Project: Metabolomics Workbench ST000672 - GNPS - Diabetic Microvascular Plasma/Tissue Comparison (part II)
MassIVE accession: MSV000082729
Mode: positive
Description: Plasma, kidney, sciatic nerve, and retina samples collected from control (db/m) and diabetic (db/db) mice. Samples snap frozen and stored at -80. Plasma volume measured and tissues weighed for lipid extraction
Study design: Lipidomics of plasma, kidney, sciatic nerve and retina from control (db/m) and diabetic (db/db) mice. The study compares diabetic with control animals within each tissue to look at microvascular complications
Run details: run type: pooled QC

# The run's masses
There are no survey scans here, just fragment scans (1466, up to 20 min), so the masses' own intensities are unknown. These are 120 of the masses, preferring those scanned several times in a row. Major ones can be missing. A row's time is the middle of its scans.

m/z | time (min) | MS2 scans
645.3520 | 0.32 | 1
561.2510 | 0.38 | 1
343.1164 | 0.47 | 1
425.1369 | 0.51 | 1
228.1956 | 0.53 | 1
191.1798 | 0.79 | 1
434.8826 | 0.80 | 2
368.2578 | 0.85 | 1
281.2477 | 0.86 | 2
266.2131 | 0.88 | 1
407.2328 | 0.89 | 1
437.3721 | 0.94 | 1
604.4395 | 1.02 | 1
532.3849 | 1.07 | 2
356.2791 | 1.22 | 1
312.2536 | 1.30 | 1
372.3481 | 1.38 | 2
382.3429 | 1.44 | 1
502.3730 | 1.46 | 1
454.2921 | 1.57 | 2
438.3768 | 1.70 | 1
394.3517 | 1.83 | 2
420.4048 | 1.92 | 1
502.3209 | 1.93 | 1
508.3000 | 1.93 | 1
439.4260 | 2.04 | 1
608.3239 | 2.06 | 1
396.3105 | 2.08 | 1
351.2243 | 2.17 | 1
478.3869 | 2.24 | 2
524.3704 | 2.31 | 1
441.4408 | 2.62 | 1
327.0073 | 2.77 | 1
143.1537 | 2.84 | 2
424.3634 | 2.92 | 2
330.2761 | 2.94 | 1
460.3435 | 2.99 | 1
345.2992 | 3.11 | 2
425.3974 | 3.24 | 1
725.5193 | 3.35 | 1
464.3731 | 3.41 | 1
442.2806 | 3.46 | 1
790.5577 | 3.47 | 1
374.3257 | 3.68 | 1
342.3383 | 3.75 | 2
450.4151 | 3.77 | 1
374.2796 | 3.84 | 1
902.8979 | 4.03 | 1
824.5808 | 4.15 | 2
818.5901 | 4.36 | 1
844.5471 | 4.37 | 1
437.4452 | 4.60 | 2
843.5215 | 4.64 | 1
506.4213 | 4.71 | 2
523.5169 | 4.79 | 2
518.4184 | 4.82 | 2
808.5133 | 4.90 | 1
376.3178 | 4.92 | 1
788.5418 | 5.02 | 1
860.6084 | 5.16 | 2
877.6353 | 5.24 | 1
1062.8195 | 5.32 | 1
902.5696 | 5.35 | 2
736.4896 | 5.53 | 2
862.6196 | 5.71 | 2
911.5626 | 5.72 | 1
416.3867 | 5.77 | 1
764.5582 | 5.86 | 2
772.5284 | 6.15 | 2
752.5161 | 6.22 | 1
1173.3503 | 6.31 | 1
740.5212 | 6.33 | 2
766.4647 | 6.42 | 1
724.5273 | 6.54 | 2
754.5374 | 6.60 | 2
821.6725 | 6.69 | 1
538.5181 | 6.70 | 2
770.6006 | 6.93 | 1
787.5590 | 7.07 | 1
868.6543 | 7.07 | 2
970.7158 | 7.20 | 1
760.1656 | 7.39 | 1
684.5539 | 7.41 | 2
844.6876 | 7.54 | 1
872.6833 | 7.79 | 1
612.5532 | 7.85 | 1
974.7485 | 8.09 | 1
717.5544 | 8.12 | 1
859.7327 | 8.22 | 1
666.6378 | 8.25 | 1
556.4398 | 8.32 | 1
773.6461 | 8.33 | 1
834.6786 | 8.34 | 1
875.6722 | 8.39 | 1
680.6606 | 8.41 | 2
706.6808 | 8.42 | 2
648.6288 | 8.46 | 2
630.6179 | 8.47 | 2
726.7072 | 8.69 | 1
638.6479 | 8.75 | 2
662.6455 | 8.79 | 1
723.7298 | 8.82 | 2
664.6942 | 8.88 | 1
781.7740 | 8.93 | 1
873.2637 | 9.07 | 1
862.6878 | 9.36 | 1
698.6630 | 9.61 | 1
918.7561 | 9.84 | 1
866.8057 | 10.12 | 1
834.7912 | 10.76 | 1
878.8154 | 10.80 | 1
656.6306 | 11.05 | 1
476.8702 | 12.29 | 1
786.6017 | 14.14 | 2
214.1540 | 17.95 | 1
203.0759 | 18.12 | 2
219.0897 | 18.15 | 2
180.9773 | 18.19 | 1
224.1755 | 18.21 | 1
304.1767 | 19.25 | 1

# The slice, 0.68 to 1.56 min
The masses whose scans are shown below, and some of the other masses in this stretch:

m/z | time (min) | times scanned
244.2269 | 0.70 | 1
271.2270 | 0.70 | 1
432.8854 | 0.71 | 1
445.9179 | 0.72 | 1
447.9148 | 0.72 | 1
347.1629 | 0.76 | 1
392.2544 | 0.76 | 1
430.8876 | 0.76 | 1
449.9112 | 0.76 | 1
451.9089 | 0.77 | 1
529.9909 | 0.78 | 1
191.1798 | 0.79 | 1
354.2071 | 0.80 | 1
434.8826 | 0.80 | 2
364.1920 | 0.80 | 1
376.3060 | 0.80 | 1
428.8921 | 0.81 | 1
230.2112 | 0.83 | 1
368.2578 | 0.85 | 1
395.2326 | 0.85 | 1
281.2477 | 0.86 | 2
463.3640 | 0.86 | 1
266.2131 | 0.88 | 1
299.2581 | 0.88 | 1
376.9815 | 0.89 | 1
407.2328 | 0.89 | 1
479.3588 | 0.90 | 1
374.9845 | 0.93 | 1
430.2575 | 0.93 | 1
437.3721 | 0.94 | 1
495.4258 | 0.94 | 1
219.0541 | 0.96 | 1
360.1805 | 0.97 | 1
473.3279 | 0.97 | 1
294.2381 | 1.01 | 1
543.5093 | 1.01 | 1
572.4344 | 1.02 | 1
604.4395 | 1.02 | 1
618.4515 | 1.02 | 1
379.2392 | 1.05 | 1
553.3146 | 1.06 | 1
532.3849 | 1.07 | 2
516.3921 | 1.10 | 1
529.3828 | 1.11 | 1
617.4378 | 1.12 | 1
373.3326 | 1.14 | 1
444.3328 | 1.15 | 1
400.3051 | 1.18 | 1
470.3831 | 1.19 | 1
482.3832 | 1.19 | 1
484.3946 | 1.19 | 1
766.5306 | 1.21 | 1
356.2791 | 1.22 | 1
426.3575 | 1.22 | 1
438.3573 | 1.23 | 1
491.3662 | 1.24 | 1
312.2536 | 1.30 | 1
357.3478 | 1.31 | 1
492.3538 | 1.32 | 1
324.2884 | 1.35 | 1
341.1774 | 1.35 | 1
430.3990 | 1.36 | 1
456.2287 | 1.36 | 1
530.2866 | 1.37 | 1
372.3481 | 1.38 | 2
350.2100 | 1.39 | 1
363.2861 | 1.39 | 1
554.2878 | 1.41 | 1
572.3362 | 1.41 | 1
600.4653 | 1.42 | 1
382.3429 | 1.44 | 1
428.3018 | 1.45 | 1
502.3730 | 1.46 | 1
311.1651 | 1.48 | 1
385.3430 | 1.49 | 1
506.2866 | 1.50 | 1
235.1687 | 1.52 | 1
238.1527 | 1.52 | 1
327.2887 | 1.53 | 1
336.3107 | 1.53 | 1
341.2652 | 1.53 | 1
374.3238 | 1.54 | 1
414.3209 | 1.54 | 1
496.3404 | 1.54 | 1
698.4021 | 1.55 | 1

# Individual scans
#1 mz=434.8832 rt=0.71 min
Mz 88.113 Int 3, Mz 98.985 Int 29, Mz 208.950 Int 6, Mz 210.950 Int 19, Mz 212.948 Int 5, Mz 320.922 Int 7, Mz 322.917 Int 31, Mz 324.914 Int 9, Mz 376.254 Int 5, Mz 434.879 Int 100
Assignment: Reads as inorganic or metal-containing ion. Estimated probability 0.80.

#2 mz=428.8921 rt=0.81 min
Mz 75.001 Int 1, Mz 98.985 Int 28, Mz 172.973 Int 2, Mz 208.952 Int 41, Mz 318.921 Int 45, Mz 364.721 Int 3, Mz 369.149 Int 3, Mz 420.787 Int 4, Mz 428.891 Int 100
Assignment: Likely formula C9H15Cl6O4P ([M+H]+, ion C9H16Cl6O4P+).

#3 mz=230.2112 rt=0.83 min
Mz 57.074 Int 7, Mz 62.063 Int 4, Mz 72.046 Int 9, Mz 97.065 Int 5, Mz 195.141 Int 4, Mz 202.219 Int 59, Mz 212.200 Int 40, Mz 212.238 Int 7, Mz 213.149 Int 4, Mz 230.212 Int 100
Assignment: Precursor loses H2O to 212.200. Small ions: 72.046 C3H6NO+.

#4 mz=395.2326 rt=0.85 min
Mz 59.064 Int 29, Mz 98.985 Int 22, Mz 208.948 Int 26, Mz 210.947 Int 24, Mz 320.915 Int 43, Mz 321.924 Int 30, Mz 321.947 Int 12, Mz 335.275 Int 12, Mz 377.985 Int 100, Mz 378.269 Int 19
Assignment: Tentative composition C24H31N2O3+. Much of the strong signal is not assigned to this ion.

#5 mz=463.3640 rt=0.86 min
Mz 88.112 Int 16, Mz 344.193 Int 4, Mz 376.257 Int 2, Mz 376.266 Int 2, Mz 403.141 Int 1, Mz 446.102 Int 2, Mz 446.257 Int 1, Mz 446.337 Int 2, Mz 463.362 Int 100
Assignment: Ranked ion formulas (unconfirmed): C26H47N4O3+ 0.73. If right, neutral C26H46N4O3, [M+H]+. Assuming C26H47N4O3+: fragments: 446.337 C26H44N3O3+, 88.112 C5H14N+. Precursor loses NH3 to 446.337.

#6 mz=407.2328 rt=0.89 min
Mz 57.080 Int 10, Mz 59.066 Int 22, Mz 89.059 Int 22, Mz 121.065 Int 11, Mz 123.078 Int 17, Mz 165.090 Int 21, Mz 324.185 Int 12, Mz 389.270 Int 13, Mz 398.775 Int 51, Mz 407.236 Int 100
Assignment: Small ions: 89.059 C4H9O2+.

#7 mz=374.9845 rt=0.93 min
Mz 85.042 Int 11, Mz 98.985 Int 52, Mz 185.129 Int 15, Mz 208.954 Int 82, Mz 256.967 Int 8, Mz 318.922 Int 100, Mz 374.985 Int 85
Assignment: Reads as inorganic or metal-containing ion. Estimated probability 0.80.

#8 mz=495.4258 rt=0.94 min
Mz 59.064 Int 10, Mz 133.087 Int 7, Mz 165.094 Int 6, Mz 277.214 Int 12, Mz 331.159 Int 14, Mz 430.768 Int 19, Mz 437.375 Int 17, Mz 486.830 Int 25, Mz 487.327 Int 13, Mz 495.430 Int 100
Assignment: No annotation.

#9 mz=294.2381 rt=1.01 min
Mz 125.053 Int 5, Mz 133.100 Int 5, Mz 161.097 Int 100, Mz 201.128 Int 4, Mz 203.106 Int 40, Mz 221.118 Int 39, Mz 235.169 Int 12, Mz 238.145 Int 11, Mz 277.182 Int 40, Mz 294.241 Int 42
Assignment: Tentative composition C16H33NNaO2+. Another ion of the same compound would help confirm this.

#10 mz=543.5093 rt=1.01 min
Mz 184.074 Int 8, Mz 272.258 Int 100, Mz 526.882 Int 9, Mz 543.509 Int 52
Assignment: Tentative composition C32H67N2O4+. Estimated probability 0.67.

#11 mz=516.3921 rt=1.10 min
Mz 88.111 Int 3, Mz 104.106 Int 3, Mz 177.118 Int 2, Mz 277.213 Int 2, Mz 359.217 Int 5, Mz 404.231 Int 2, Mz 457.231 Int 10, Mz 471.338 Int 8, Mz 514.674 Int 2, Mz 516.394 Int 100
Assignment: Small ions: 104.106 C5H14NO+, 88.111 C5H14N+.

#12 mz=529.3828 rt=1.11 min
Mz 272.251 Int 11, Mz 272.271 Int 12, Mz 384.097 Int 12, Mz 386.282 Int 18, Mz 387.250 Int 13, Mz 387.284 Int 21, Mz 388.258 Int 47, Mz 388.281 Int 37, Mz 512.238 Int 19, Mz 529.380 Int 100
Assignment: Unassigned.

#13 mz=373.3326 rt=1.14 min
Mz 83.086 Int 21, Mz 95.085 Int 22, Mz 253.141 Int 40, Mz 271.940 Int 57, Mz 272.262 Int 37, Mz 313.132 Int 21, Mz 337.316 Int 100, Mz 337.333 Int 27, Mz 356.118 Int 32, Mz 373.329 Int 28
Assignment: Tentative composition C22H45O4+. A better scan would help confirm this.

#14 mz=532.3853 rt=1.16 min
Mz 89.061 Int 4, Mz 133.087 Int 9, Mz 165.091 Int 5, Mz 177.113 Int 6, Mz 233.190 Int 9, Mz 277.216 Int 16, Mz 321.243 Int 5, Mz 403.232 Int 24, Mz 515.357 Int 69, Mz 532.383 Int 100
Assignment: Fragments: 515.357 C28H51O8+, 403.232 C20H35O8+, 277.216 C18H29O2+, 233.190 C16H25O+, 165.091 C10H13O2+. Likely CC(C)(C)CC(C)(C)c1ccc(OCCOCCOCCOCCOCCOCCOCCO)cc1 (C28H50O8, [M+NH4]+). Estimated probability 0.73. Class: Benzene and substituted derivatives.
Chance of each structure for C28H50O8 [M+NH4]+:
- CC(C)(C)CC(C)(C)c1ccc(OCCOCCOCCOCCOCCOCCOCCO)cc1, p=0.73
- CCCCCC(C)(C)c1ccc(OCCOCCOCCOCCOCCOCCOCCO)cc1, p=0.03
- not listed, p=0.24

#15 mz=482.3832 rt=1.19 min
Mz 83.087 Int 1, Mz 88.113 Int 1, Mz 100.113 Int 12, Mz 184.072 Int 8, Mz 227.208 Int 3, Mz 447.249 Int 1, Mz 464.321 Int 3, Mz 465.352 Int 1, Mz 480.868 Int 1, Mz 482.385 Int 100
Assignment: Small ions: 100.113 C6H14N+, 88.113 C5H14N+.

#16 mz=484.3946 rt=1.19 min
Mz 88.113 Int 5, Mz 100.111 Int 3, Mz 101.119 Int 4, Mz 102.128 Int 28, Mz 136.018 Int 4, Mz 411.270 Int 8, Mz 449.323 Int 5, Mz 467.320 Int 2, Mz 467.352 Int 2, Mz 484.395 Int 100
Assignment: Ranked ion formulas (unconfirmed): C35H50N+ 0.70. Assuming C35H50N+: assigned ions: 102.128 C6H16N+, 88.113 C5H14N+.

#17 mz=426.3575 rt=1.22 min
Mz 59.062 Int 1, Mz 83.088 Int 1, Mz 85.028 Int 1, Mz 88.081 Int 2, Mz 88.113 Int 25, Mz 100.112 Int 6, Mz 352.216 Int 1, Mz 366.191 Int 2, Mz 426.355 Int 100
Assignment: Assigned ions: 100.112 C6H14N+, 88.113 C5H14N+, 85.028 C4H5O2+. Tentative composition C25H48NO4+. Estimated probability 0.66.

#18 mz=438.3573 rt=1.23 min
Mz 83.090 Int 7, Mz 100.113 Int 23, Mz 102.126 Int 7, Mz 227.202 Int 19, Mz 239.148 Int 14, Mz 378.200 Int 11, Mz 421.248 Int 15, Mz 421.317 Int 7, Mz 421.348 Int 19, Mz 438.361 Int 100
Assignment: Peaks explained: 227.202 C14H27O2+, 100.113 C6H14N+. Tentative composition C26H48NO4+.

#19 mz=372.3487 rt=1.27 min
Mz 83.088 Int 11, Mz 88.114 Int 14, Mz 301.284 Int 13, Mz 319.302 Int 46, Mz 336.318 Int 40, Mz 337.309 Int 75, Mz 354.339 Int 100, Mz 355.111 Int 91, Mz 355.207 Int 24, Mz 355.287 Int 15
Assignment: Precursor loses H2O to 354.339.

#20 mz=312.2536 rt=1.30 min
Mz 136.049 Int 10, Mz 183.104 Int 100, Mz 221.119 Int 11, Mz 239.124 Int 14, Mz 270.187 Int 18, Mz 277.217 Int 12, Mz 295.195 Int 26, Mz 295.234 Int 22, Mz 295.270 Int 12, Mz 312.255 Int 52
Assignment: Tentative composition C18H34NO3+. Much of the strong signal is not assigned to this ion.

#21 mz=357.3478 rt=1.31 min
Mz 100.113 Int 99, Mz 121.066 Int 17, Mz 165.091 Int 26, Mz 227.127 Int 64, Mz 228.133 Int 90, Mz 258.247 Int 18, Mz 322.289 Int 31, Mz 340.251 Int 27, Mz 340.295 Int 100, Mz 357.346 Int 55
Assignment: Small ions: 121.066 C8H9O+.

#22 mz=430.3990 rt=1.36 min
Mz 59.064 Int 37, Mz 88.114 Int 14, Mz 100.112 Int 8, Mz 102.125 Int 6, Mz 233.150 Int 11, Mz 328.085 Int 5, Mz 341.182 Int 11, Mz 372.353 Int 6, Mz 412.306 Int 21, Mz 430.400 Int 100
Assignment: Small ions: 100.112 C6H14N+.

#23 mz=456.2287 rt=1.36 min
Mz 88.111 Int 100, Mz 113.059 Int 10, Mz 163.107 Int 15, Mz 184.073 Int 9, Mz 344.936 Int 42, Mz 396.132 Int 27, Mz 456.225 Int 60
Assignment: Small ions: 163.107 C6H15N2O3+, 88.111 C5H14N+.

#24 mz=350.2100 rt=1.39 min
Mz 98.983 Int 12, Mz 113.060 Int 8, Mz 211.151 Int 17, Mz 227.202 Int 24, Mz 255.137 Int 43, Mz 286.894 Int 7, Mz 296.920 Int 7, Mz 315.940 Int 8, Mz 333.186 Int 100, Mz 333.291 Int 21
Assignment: Ranked ion formulas (unconfirmed): C23H28NO2+ 0.56; C15H32N3O4S+ 0.13. Assuming C23H28NO2+: fragment formulas: 333.186 C23H25O2+, 255.137 C17H19O2+, 113.060 C6H9O2+. Precursor loses NH3 to 333.186.

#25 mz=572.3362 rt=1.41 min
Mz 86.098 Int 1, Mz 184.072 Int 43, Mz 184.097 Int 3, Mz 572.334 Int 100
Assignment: Tentative composition C29H51NO8P+.

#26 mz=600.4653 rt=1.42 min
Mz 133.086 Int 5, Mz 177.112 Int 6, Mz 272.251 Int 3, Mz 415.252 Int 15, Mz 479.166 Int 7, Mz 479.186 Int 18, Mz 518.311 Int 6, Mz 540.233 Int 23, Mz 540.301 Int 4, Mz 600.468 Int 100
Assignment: Fragment formulas: 415.252 C18H39O10+, 177.112 C8H17O4+. Tentative composition C30H66NO10+.

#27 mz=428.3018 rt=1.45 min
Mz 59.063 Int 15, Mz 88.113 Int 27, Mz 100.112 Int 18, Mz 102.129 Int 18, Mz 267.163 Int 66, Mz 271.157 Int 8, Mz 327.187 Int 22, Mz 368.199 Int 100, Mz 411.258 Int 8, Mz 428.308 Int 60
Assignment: Small ions: 100.112 C6H14N+, 88.113 C5H14N+.

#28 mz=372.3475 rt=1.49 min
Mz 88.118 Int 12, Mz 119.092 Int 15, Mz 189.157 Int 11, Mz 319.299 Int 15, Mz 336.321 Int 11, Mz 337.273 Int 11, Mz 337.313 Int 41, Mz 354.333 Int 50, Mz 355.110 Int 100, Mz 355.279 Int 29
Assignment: No annotation.

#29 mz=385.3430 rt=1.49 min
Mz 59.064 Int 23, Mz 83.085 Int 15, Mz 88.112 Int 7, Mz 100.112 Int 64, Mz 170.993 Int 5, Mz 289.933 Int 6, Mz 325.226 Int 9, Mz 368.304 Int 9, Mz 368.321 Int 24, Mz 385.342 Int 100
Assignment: Small ions: 100.112 C6H14N+, 88.112 C5H14N+, 83.085 C6H11+.

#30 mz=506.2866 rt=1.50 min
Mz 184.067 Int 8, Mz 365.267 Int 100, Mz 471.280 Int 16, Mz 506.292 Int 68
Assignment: Tentative composition C24H45NO8P+. Estimated probability 0.61.

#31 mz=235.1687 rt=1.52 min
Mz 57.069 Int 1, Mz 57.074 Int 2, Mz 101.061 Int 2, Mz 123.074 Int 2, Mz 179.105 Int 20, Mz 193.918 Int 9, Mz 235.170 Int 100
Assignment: Composition C15H23O2+; not identified further. A better scan would help confirm this.

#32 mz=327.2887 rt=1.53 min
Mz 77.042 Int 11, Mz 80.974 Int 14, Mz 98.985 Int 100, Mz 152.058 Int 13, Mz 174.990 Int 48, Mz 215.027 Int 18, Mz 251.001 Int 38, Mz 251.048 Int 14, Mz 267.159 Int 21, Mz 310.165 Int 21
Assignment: Tentative composition C20H39O3+. Another ion of the same compound would help confirm this.

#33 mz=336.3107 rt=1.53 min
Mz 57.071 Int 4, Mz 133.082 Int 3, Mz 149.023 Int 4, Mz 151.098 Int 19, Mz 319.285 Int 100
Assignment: [M+NH4]+ of C18H38O4; a weak lead is Triethylene Glycol Monododecyl Ether, CCCCCCCCCCCCOCCOCCOCCO or something close to it. Estimated probability 0.66. Class: Organooxygen compounds.

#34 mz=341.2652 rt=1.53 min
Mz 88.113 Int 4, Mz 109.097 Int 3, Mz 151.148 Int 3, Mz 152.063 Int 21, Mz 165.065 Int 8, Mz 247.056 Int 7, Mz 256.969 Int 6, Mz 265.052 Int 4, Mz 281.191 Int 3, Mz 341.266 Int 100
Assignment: Comes out with scan 33, and the two masses fit one molecule, C18H38O4, as [M+NH4]+ there and [M+Na]+ here. The ion is then C18H38NaO4+.

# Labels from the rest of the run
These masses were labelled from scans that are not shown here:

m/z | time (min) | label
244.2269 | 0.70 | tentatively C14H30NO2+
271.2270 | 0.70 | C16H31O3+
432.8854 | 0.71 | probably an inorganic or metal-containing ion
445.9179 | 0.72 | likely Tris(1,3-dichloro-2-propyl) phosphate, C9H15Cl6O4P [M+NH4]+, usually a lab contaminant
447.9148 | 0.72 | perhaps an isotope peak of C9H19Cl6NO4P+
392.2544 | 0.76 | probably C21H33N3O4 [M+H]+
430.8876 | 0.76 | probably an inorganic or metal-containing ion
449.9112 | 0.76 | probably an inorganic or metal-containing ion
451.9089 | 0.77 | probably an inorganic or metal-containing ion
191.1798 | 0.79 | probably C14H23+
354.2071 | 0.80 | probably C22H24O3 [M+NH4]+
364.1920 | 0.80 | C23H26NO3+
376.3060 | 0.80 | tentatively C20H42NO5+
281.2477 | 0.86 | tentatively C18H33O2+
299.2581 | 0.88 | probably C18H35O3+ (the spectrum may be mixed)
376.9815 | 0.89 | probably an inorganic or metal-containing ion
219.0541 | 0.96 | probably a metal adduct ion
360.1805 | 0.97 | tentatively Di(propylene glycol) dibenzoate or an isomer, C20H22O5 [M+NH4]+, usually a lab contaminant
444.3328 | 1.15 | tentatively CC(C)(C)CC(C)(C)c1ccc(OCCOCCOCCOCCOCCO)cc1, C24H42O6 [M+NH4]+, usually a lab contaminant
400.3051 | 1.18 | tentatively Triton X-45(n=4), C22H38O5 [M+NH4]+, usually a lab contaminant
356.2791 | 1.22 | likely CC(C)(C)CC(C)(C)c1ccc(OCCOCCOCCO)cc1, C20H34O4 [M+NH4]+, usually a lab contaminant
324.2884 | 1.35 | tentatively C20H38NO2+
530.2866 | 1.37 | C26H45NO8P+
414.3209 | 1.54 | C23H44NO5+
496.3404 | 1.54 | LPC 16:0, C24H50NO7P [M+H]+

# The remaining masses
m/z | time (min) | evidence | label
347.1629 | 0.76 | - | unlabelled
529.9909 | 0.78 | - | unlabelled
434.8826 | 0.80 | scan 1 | probably an inorganic or metal-containing ion
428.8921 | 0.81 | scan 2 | probably C9H15Cl6O4P [M+H]+
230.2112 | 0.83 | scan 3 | unlabelled
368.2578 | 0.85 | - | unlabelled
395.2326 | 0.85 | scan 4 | tentatively C24H31N2O3+ (the spectrum may be mixed)
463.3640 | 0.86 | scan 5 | unlabelled
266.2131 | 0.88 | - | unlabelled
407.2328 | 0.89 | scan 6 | unlabelled
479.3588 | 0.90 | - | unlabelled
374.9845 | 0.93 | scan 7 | probably an inorganic or metal-containing ion
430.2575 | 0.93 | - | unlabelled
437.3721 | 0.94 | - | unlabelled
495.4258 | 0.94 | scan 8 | unlabelled
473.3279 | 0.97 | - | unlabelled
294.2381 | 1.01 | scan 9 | tentatively C16H33NNaO2+
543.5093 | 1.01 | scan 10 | tentatively C32H67N2O4+
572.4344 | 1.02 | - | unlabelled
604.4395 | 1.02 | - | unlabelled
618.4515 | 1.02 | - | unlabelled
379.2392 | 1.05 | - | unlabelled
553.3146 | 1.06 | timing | probably [M+K]+ of the molecule that gives 532.3849 (C28H50O8), usually a lab contaminant
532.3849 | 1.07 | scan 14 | likely CC(C)(C)CC(C)(C)c1ccc(OCCOCCOCCOCCOCCOCCOCCO)cc1, C28H50O8 [M+NH4]+, usually a lab contaminant
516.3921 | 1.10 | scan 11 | unlabelled
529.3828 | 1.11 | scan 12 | unlabelled
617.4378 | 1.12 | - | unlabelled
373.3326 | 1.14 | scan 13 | tentatively C22H45O4+
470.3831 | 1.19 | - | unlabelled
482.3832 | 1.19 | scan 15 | unlabelled
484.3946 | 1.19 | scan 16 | unlabelled
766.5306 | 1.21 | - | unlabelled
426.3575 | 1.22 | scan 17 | tentatively C25H48NO4+
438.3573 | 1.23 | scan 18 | tentatively C26H48NO4+
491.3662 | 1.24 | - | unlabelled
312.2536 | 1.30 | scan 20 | tentatively C18H34NO3+ (the spectrum may be mixed), in a PEG-type series, so probably a contaminant
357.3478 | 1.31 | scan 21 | unlabelled
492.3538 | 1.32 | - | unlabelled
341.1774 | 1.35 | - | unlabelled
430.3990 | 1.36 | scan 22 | unlabelled
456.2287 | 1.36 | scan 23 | unlabelled
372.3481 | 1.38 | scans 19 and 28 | unlabelled
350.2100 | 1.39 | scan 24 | unlabelled
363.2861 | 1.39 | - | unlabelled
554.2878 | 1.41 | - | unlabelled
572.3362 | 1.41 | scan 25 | tentatively C29H51NO8P+
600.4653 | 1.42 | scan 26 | tentatively C30H66NO10+
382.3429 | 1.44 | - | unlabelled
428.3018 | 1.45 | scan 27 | unlabelled
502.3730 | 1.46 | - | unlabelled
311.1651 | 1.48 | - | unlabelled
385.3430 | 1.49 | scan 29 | unlabelled
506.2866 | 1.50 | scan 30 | tentatively C24H45NO8P+
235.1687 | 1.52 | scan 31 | probably C15H23O2+
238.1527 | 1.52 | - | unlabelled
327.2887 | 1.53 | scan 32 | tentatively C20H39O3+
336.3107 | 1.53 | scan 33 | tentatively Triethylene Glycol Monododecyl Ether or an isomer, C18H38O4 [M+NH4]+, usually a lab contaminant
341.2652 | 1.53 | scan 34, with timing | probably [M+Na]+ of the molecule that gives 336.3107 (tentatively Triethylene Glycol Monododecyl Ether or an isomer), usually a lab contaminant
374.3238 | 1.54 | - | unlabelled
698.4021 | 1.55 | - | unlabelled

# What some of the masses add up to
- At 1.07 min, 2 masses probably come from one molecule, likely CC(C)(C)CC(C)(C)c1ccc(OCCOCCOCCOCCOCCOCCOCCO)cc1 (C28H50O8), usually a lab contaminant: 532.3849 [M+NH4]+ and 553.3146 [M+K]+.
- At 1.53 min, 2 masses probably come from one molecule, tentatively Triethylene Glycol Monododecyl Ether or an isomer (C18H38O4), usually a lab contaminant: 336.3107 [M+NH4]+ and 341.2652 [M+Na]+.